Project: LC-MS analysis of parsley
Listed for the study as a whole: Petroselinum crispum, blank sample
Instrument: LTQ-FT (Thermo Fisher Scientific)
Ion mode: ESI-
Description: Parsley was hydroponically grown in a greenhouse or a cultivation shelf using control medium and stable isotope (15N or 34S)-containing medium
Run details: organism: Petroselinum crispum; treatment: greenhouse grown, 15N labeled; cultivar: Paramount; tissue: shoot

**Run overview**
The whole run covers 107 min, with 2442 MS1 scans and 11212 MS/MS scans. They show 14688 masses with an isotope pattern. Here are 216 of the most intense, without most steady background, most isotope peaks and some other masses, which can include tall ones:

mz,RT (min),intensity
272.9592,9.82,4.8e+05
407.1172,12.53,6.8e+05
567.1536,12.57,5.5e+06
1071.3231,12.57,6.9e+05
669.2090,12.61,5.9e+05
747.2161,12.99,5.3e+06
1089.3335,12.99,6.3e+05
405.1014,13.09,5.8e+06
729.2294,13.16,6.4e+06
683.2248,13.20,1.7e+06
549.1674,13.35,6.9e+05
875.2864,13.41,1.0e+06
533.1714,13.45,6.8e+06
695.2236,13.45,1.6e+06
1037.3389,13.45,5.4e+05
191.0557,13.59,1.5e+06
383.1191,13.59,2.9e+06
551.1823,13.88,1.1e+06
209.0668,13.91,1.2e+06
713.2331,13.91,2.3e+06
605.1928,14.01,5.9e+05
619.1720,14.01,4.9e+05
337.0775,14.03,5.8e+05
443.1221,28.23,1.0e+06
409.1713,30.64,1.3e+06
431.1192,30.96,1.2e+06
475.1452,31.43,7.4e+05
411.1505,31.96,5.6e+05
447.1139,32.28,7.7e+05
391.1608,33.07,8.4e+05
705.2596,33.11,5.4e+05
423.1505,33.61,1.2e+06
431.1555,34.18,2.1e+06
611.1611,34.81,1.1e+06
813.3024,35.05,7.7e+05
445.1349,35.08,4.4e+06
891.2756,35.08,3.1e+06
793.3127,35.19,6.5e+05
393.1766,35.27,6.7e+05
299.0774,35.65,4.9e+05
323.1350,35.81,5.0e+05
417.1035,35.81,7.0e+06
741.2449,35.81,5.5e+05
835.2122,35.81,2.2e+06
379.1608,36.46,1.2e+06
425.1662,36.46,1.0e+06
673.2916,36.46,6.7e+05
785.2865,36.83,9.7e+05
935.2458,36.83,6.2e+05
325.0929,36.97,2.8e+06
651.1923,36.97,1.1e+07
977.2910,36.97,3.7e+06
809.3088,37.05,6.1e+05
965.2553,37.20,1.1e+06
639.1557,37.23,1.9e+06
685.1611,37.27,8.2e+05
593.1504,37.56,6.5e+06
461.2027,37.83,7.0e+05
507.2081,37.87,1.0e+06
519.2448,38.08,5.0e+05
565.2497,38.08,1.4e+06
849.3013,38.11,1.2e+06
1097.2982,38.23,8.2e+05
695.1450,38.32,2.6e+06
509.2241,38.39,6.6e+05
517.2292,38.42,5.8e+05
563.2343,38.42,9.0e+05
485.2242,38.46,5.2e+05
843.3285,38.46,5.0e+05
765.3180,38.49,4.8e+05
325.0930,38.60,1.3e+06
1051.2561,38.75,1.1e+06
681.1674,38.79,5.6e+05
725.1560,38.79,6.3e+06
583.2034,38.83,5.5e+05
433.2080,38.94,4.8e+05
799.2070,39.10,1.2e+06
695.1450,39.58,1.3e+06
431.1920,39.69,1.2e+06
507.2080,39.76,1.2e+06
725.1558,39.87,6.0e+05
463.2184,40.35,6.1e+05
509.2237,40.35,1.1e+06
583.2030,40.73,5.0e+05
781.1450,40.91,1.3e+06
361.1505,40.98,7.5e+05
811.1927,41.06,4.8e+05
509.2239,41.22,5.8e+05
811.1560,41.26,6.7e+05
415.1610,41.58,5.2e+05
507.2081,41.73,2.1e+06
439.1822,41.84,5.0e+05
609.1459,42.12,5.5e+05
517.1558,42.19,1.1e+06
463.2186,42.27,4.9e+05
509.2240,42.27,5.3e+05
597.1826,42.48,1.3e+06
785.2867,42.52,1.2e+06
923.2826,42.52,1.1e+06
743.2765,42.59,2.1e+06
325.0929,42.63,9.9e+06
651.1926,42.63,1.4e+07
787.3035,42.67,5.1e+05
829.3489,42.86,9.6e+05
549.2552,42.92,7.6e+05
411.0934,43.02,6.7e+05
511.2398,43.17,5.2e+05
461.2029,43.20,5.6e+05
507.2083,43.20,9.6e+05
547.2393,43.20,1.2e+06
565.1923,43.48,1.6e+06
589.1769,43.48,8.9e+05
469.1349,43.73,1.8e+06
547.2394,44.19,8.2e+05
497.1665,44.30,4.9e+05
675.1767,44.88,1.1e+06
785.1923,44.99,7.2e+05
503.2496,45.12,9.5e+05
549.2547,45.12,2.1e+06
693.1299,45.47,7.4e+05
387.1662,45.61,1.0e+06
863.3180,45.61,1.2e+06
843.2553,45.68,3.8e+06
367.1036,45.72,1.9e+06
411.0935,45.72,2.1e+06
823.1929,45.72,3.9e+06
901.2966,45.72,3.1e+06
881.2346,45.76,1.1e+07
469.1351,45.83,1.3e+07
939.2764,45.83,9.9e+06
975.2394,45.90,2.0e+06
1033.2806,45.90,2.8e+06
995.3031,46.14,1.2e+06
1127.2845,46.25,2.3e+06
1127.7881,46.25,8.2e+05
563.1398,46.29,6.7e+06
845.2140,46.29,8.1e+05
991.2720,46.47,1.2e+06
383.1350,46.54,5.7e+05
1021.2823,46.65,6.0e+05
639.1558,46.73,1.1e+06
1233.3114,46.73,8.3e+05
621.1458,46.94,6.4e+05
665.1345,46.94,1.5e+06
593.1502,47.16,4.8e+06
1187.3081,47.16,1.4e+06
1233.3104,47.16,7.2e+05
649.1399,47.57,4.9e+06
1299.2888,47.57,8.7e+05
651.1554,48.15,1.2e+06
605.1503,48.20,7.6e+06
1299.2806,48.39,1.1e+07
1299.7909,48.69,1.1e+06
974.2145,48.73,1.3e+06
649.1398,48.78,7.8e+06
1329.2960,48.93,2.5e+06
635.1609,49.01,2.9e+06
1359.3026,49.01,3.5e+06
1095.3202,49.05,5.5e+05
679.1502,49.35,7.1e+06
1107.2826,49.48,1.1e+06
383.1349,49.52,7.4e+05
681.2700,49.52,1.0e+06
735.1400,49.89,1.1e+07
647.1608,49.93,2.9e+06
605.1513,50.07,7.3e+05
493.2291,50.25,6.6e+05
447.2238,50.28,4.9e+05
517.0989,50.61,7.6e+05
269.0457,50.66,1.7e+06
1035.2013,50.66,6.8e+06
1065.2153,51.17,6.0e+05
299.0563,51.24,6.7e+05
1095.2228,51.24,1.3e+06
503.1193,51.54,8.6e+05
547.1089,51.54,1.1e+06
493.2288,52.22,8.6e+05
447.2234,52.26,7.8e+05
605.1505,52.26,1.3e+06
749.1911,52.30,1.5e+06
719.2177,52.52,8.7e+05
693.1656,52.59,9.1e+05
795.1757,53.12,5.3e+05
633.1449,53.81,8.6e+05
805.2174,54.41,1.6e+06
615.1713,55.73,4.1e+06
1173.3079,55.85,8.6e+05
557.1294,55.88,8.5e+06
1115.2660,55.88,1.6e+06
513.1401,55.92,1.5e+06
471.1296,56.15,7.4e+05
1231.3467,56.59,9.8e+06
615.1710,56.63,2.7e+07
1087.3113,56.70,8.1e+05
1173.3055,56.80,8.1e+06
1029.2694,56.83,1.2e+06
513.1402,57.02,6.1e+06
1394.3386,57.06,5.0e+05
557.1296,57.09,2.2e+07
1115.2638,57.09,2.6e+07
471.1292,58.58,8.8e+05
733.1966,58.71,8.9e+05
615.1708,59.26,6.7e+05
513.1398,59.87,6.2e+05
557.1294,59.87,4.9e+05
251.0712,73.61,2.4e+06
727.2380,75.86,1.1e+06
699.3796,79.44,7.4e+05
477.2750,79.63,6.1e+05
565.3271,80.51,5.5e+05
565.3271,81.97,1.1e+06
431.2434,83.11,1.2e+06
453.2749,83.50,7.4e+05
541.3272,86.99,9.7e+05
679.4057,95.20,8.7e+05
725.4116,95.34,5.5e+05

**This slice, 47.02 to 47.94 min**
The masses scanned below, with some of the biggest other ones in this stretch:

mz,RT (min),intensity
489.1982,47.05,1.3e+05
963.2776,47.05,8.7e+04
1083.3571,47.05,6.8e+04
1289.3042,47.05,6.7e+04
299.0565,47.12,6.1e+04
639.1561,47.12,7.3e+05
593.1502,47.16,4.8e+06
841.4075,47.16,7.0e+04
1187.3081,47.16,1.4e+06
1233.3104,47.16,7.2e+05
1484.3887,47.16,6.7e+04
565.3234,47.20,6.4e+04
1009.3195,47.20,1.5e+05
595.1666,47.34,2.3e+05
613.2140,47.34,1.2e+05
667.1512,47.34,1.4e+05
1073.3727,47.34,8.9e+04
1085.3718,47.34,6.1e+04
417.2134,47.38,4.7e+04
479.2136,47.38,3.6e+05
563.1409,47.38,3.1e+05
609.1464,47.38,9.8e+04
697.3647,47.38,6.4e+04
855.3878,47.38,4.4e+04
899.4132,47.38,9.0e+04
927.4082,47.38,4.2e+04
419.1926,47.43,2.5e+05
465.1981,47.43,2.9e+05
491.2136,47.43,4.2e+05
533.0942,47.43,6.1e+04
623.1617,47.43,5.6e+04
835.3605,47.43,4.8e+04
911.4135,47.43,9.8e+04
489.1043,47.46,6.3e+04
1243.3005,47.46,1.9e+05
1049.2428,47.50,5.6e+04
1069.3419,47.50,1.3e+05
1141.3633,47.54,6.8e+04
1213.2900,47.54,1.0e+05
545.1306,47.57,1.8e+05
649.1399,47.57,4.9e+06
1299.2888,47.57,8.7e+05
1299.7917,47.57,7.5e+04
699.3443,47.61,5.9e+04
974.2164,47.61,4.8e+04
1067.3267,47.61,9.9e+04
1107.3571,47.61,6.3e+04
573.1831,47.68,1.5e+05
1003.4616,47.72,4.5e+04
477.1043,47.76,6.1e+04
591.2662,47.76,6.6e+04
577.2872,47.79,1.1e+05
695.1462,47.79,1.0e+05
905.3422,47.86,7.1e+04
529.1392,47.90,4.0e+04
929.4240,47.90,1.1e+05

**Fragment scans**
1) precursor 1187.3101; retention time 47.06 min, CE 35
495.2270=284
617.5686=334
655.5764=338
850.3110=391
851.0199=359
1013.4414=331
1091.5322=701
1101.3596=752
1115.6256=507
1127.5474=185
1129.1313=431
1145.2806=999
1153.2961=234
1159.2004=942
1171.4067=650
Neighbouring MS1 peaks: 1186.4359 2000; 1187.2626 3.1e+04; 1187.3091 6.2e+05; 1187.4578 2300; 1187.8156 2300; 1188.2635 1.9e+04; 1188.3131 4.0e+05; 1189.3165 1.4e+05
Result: Tentative composition C54H59O30-. This ion alone may not settle the call. Much of the strong signal is not assigned to this ion.

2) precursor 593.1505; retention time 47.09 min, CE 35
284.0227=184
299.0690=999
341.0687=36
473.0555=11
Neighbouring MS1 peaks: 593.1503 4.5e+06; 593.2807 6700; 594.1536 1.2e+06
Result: Tentative composition C27H29O15-. A better scan would help confirm this.

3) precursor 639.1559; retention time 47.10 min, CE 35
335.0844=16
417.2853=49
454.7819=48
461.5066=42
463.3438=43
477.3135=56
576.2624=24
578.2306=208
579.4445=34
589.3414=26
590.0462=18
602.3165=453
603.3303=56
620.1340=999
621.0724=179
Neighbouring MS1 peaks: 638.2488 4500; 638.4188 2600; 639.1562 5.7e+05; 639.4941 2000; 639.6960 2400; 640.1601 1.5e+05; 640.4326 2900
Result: Tentative composition C28H31O17-. A better scan would help confirm this.

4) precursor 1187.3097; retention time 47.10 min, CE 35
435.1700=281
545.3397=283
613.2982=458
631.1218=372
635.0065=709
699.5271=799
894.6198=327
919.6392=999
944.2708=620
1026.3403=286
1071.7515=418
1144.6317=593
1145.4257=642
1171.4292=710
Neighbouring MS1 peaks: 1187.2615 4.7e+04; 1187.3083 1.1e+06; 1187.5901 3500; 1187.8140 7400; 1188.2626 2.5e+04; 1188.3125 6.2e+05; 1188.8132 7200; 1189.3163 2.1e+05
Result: Tentative composition C54H59O30-. Much of the strong signal is not assigned to this ion.

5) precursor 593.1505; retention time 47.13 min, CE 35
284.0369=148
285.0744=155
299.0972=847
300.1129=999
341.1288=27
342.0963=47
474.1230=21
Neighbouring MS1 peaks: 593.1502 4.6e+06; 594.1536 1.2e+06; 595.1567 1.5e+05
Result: Ion formula C27H29O15-; adduct and structure open. A better scan would help confirm this.

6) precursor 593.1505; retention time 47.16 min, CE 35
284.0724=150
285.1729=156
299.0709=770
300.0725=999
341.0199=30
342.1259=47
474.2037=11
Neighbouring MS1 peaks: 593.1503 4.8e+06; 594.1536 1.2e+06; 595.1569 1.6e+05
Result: Tentative composition C27H29O15-. A better scan would help confirm this.

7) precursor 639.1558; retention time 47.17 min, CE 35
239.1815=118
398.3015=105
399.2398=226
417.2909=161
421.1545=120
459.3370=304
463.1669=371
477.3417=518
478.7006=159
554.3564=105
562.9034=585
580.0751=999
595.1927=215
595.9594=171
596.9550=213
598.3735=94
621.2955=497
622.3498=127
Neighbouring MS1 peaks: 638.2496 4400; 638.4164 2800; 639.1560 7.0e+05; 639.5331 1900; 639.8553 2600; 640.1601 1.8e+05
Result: Tentative composition C28H31O17-. A better scan would help confirm this. Much of the strong signal is not assigned to this ion.

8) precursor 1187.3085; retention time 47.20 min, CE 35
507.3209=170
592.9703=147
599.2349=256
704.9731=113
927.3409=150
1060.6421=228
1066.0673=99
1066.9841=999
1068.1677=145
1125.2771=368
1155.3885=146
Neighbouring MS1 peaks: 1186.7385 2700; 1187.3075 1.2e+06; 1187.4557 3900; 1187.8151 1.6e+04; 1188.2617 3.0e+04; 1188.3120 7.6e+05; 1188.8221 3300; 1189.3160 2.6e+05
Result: Tentative composition C54H59O30-. A better scan would help confirm this. Much of the strong signal is not assigned to this ion.

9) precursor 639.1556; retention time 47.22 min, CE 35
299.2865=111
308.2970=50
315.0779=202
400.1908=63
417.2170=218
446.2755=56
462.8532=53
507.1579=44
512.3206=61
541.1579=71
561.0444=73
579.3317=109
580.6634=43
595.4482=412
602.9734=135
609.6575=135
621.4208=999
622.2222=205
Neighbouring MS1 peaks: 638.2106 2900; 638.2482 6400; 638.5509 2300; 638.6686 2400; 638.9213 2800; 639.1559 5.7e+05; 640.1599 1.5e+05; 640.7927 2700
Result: Tentative composition C28H31O17-. Much of the strong signal is not assigned to this ion.

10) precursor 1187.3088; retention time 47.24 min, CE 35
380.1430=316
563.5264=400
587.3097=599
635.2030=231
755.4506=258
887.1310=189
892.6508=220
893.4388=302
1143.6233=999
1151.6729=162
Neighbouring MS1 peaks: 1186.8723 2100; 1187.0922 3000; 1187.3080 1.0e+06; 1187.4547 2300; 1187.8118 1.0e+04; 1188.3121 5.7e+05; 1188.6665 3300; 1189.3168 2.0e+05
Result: Tentative composition C54H59O30-. Much of the strong signal is not assigned to this ion.

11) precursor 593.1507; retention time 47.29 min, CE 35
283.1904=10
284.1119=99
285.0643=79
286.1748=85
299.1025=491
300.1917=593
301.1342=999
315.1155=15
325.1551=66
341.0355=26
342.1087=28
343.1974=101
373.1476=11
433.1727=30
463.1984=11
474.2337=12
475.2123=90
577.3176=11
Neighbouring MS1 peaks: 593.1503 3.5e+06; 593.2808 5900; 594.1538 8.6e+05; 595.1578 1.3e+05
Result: Tentative composition C27H29O15-. A better scan would help confirm this. Much of the strong signal is not assigned to this ion.

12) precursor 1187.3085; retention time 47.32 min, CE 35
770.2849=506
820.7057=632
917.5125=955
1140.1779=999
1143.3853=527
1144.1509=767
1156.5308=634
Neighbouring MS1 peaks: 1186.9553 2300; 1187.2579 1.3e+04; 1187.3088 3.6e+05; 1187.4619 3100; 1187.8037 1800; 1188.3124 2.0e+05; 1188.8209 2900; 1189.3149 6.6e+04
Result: Tentative composition C54H59O30-. Much of the strong signal is not assigned to this ion.

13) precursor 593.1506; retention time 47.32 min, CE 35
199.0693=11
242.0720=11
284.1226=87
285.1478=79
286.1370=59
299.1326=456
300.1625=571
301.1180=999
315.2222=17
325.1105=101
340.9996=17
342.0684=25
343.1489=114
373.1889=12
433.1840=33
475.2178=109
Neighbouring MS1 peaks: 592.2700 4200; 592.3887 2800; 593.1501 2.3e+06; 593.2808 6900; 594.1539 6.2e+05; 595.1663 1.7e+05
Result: Tentative composition C27H29O15-. A better scan would help confirm this. Much of the strong signal is not assigned to this ion.

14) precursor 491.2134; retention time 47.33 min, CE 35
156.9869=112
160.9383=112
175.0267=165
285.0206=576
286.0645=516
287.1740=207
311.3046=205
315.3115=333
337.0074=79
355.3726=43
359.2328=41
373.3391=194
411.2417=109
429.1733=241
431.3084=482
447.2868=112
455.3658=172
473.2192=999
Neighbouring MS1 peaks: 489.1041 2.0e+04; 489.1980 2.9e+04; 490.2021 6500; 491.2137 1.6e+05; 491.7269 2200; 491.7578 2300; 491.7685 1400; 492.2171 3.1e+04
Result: Tentative composition C22H35O12-. A better scan would help confirm this. Much of the strong signal is not assigned to this ion.

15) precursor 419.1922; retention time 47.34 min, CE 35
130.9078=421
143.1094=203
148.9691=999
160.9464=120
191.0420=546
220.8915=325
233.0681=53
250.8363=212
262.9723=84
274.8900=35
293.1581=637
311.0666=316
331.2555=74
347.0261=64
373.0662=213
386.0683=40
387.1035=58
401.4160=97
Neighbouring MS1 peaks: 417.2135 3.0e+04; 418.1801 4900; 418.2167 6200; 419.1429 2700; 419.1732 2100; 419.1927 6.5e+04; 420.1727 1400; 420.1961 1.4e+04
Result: Tentative composition C19H31O10-. This ion alone may not settle the call. Much of the strong signal is not assigned to this ion.

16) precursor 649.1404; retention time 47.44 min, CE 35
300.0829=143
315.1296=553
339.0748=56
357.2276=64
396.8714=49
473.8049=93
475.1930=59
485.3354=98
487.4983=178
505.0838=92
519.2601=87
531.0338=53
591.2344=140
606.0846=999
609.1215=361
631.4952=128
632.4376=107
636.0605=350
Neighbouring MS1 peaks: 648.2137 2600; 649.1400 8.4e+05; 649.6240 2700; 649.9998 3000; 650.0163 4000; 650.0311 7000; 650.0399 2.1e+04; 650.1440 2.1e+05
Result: Formula candidates: C21H35N2O17P2- 0.12. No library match.

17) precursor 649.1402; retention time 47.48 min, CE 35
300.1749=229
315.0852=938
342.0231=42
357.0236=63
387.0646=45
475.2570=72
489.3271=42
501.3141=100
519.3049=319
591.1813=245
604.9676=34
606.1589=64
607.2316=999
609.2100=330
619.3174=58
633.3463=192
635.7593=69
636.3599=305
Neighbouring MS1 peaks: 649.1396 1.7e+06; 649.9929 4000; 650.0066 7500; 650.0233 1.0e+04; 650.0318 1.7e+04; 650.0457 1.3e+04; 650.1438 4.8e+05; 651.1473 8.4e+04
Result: Tentative composition C29H29O17-. Much of the strong signal is not assigned to this ion.

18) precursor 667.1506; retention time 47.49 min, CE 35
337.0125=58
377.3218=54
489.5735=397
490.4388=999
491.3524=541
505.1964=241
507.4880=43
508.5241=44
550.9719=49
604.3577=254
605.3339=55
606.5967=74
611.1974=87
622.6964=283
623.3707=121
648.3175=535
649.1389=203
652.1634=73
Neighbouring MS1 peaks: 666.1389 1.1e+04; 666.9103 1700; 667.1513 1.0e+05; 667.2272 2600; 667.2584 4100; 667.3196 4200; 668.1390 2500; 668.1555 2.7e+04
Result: Tentative composition C29H31O18-. Much of the strong signal is not assigned to this ion.

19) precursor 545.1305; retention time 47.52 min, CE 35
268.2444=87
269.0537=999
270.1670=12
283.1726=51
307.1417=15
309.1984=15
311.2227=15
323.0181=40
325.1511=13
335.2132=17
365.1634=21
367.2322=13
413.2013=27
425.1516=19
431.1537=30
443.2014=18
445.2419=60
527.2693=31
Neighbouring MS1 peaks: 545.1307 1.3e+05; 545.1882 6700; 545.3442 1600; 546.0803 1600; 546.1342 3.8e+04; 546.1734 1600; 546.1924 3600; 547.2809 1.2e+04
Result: Tentative composition C26H25O13-. This ion alone may not settle the call.

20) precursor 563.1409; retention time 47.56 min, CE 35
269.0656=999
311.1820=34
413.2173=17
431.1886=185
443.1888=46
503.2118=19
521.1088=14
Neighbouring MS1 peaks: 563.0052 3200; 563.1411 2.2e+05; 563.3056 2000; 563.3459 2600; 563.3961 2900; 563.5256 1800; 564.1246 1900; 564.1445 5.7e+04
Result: Tentative composition C26H27O14-. A better scan would help confirm this. Estimated probability 0.90.
Peaks: 269.0656: C12H13O7-

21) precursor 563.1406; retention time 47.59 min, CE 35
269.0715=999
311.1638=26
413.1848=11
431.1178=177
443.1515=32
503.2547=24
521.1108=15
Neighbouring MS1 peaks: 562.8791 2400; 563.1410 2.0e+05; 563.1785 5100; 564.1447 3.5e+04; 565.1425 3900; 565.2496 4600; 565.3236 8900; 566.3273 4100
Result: Tentative composition C26H27O14-. A better scan would help confirm this. Much of the strong signal is not assigned to this ion.

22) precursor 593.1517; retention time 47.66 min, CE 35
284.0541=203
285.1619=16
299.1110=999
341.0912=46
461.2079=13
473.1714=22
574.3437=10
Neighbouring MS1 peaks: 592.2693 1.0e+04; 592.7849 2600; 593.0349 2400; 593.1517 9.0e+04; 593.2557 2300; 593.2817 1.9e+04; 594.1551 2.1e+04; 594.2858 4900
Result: Tentative composition C27H29O15-. A better scan would help confirm this.

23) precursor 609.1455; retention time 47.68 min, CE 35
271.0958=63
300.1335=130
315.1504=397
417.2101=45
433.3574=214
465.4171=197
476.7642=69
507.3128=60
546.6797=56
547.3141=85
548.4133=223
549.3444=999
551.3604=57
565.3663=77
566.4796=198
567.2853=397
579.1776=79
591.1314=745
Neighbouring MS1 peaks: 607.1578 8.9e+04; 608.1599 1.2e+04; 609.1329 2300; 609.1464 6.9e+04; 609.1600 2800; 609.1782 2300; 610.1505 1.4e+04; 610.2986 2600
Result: Tentative composition C27H29O16-. Much of the strong signal is not assigned to this ion.

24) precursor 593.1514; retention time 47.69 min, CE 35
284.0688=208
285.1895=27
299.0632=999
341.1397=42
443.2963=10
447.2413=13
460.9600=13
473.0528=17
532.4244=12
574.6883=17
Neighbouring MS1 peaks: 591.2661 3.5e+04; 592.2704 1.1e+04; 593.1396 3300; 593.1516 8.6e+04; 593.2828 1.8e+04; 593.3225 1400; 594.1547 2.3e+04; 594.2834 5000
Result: Tentative composition C27H29O15-. Estimated probability 0.86.
Peaks: 284.0688: C16H12O5-•; 299.0632: C9H15O11-; 341.1397: C20H21O5-

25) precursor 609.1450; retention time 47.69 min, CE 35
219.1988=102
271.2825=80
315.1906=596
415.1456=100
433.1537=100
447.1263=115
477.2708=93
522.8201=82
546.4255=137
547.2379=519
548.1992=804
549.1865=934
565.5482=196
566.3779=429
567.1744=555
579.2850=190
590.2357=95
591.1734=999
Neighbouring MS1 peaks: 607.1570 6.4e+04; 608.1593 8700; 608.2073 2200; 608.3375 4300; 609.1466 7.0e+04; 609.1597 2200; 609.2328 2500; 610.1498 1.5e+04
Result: Ion formula C27H29O16-; adduct and structure open. A better scan would help confirm this. Much of the strong signal is not assigned to this ion.

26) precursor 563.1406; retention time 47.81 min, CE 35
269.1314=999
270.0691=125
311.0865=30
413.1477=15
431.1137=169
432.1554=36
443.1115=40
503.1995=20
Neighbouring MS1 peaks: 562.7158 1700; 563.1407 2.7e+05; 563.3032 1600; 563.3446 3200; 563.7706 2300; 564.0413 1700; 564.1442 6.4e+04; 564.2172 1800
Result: Tentative composition C26H27O14-. This ion alone may not settle the call.

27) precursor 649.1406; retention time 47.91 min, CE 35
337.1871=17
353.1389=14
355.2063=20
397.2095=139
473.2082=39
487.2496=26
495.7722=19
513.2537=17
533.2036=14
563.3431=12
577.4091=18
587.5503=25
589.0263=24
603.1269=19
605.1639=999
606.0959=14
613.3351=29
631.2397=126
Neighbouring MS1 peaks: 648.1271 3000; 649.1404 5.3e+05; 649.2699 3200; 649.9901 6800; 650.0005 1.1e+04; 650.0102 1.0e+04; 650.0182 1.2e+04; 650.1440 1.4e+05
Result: Tentative composition C29H29O17-. This ion alone may not settle the call. Much of the strong signal is not assigned to this ion.

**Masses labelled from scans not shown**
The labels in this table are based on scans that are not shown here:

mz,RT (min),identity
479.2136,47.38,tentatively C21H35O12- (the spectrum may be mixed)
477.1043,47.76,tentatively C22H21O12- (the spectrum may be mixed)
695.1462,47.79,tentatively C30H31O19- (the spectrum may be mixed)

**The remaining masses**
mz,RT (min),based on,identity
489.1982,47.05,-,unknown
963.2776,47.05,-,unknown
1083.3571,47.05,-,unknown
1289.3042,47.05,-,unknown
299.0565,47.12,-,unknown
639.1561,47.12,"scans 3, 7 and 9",tentatively C28H31O17-
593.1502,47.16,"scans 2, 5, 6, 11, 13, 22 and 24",tentatively C27H29O15-
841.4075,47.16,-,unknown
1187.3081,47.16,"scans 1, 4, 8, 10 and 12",tentatively C54H59O30- (the spectrum may be mixed)
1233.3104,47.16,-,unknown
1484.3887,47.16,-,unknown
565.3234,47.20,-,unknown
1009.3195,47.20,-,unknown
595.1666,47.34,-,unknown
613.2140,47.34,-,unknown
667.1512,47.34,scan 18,tentatively C29H31O18- (the spectrum may be mixed)
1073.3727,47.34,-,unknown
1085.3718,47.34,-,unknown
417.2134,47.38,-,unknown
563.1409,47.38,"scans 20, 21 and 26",tentatively C26H27O14-
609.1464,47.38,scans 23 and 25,tentatively C27H29O16- (the spectrum may be mixed)
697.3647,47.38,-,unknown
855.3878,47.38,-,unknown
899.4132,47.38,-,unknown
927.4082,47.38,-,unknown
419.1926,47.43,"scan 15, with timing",probably [M-H]- of the molecule that gives 479.2136 (tentatively C19H32O10)
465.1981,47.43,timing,probably [M+HCOO]- of the molecule that gives 479.2136 (tentatively C19H32O10)
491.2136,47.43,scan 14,tentatively C22H35O12- (the spectrum may be mixed)
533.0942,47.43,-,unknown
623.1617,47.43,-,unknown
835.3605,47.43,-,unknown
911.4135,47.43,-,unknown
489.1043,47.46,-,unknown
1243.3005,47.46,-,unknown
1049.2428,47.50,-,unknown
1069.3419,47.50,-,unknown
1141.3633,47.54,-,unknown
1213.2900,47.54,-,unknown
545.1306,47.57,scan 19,tentatively C26H25O13-
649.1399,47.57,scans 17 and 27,tentatively C29H29O17- (the spectrum may be mixed)
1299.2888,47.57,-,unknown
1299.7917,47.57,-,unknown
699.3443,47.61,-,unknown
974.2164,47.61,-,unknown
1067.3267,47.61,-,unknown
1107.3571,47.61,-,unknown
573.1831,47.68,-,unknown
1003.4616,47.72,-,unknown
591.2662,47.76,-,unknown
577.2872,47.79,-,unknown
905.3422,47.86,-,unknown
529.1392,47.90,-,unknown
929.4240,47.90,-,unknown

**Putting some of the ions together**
- At 47.38 min, 3 masses probably come from one molecule, C19H32O10: 479.2136 [M+CH3COO]-, 419.1926 [M-H]- and 465.1981 [M+HCOO]-.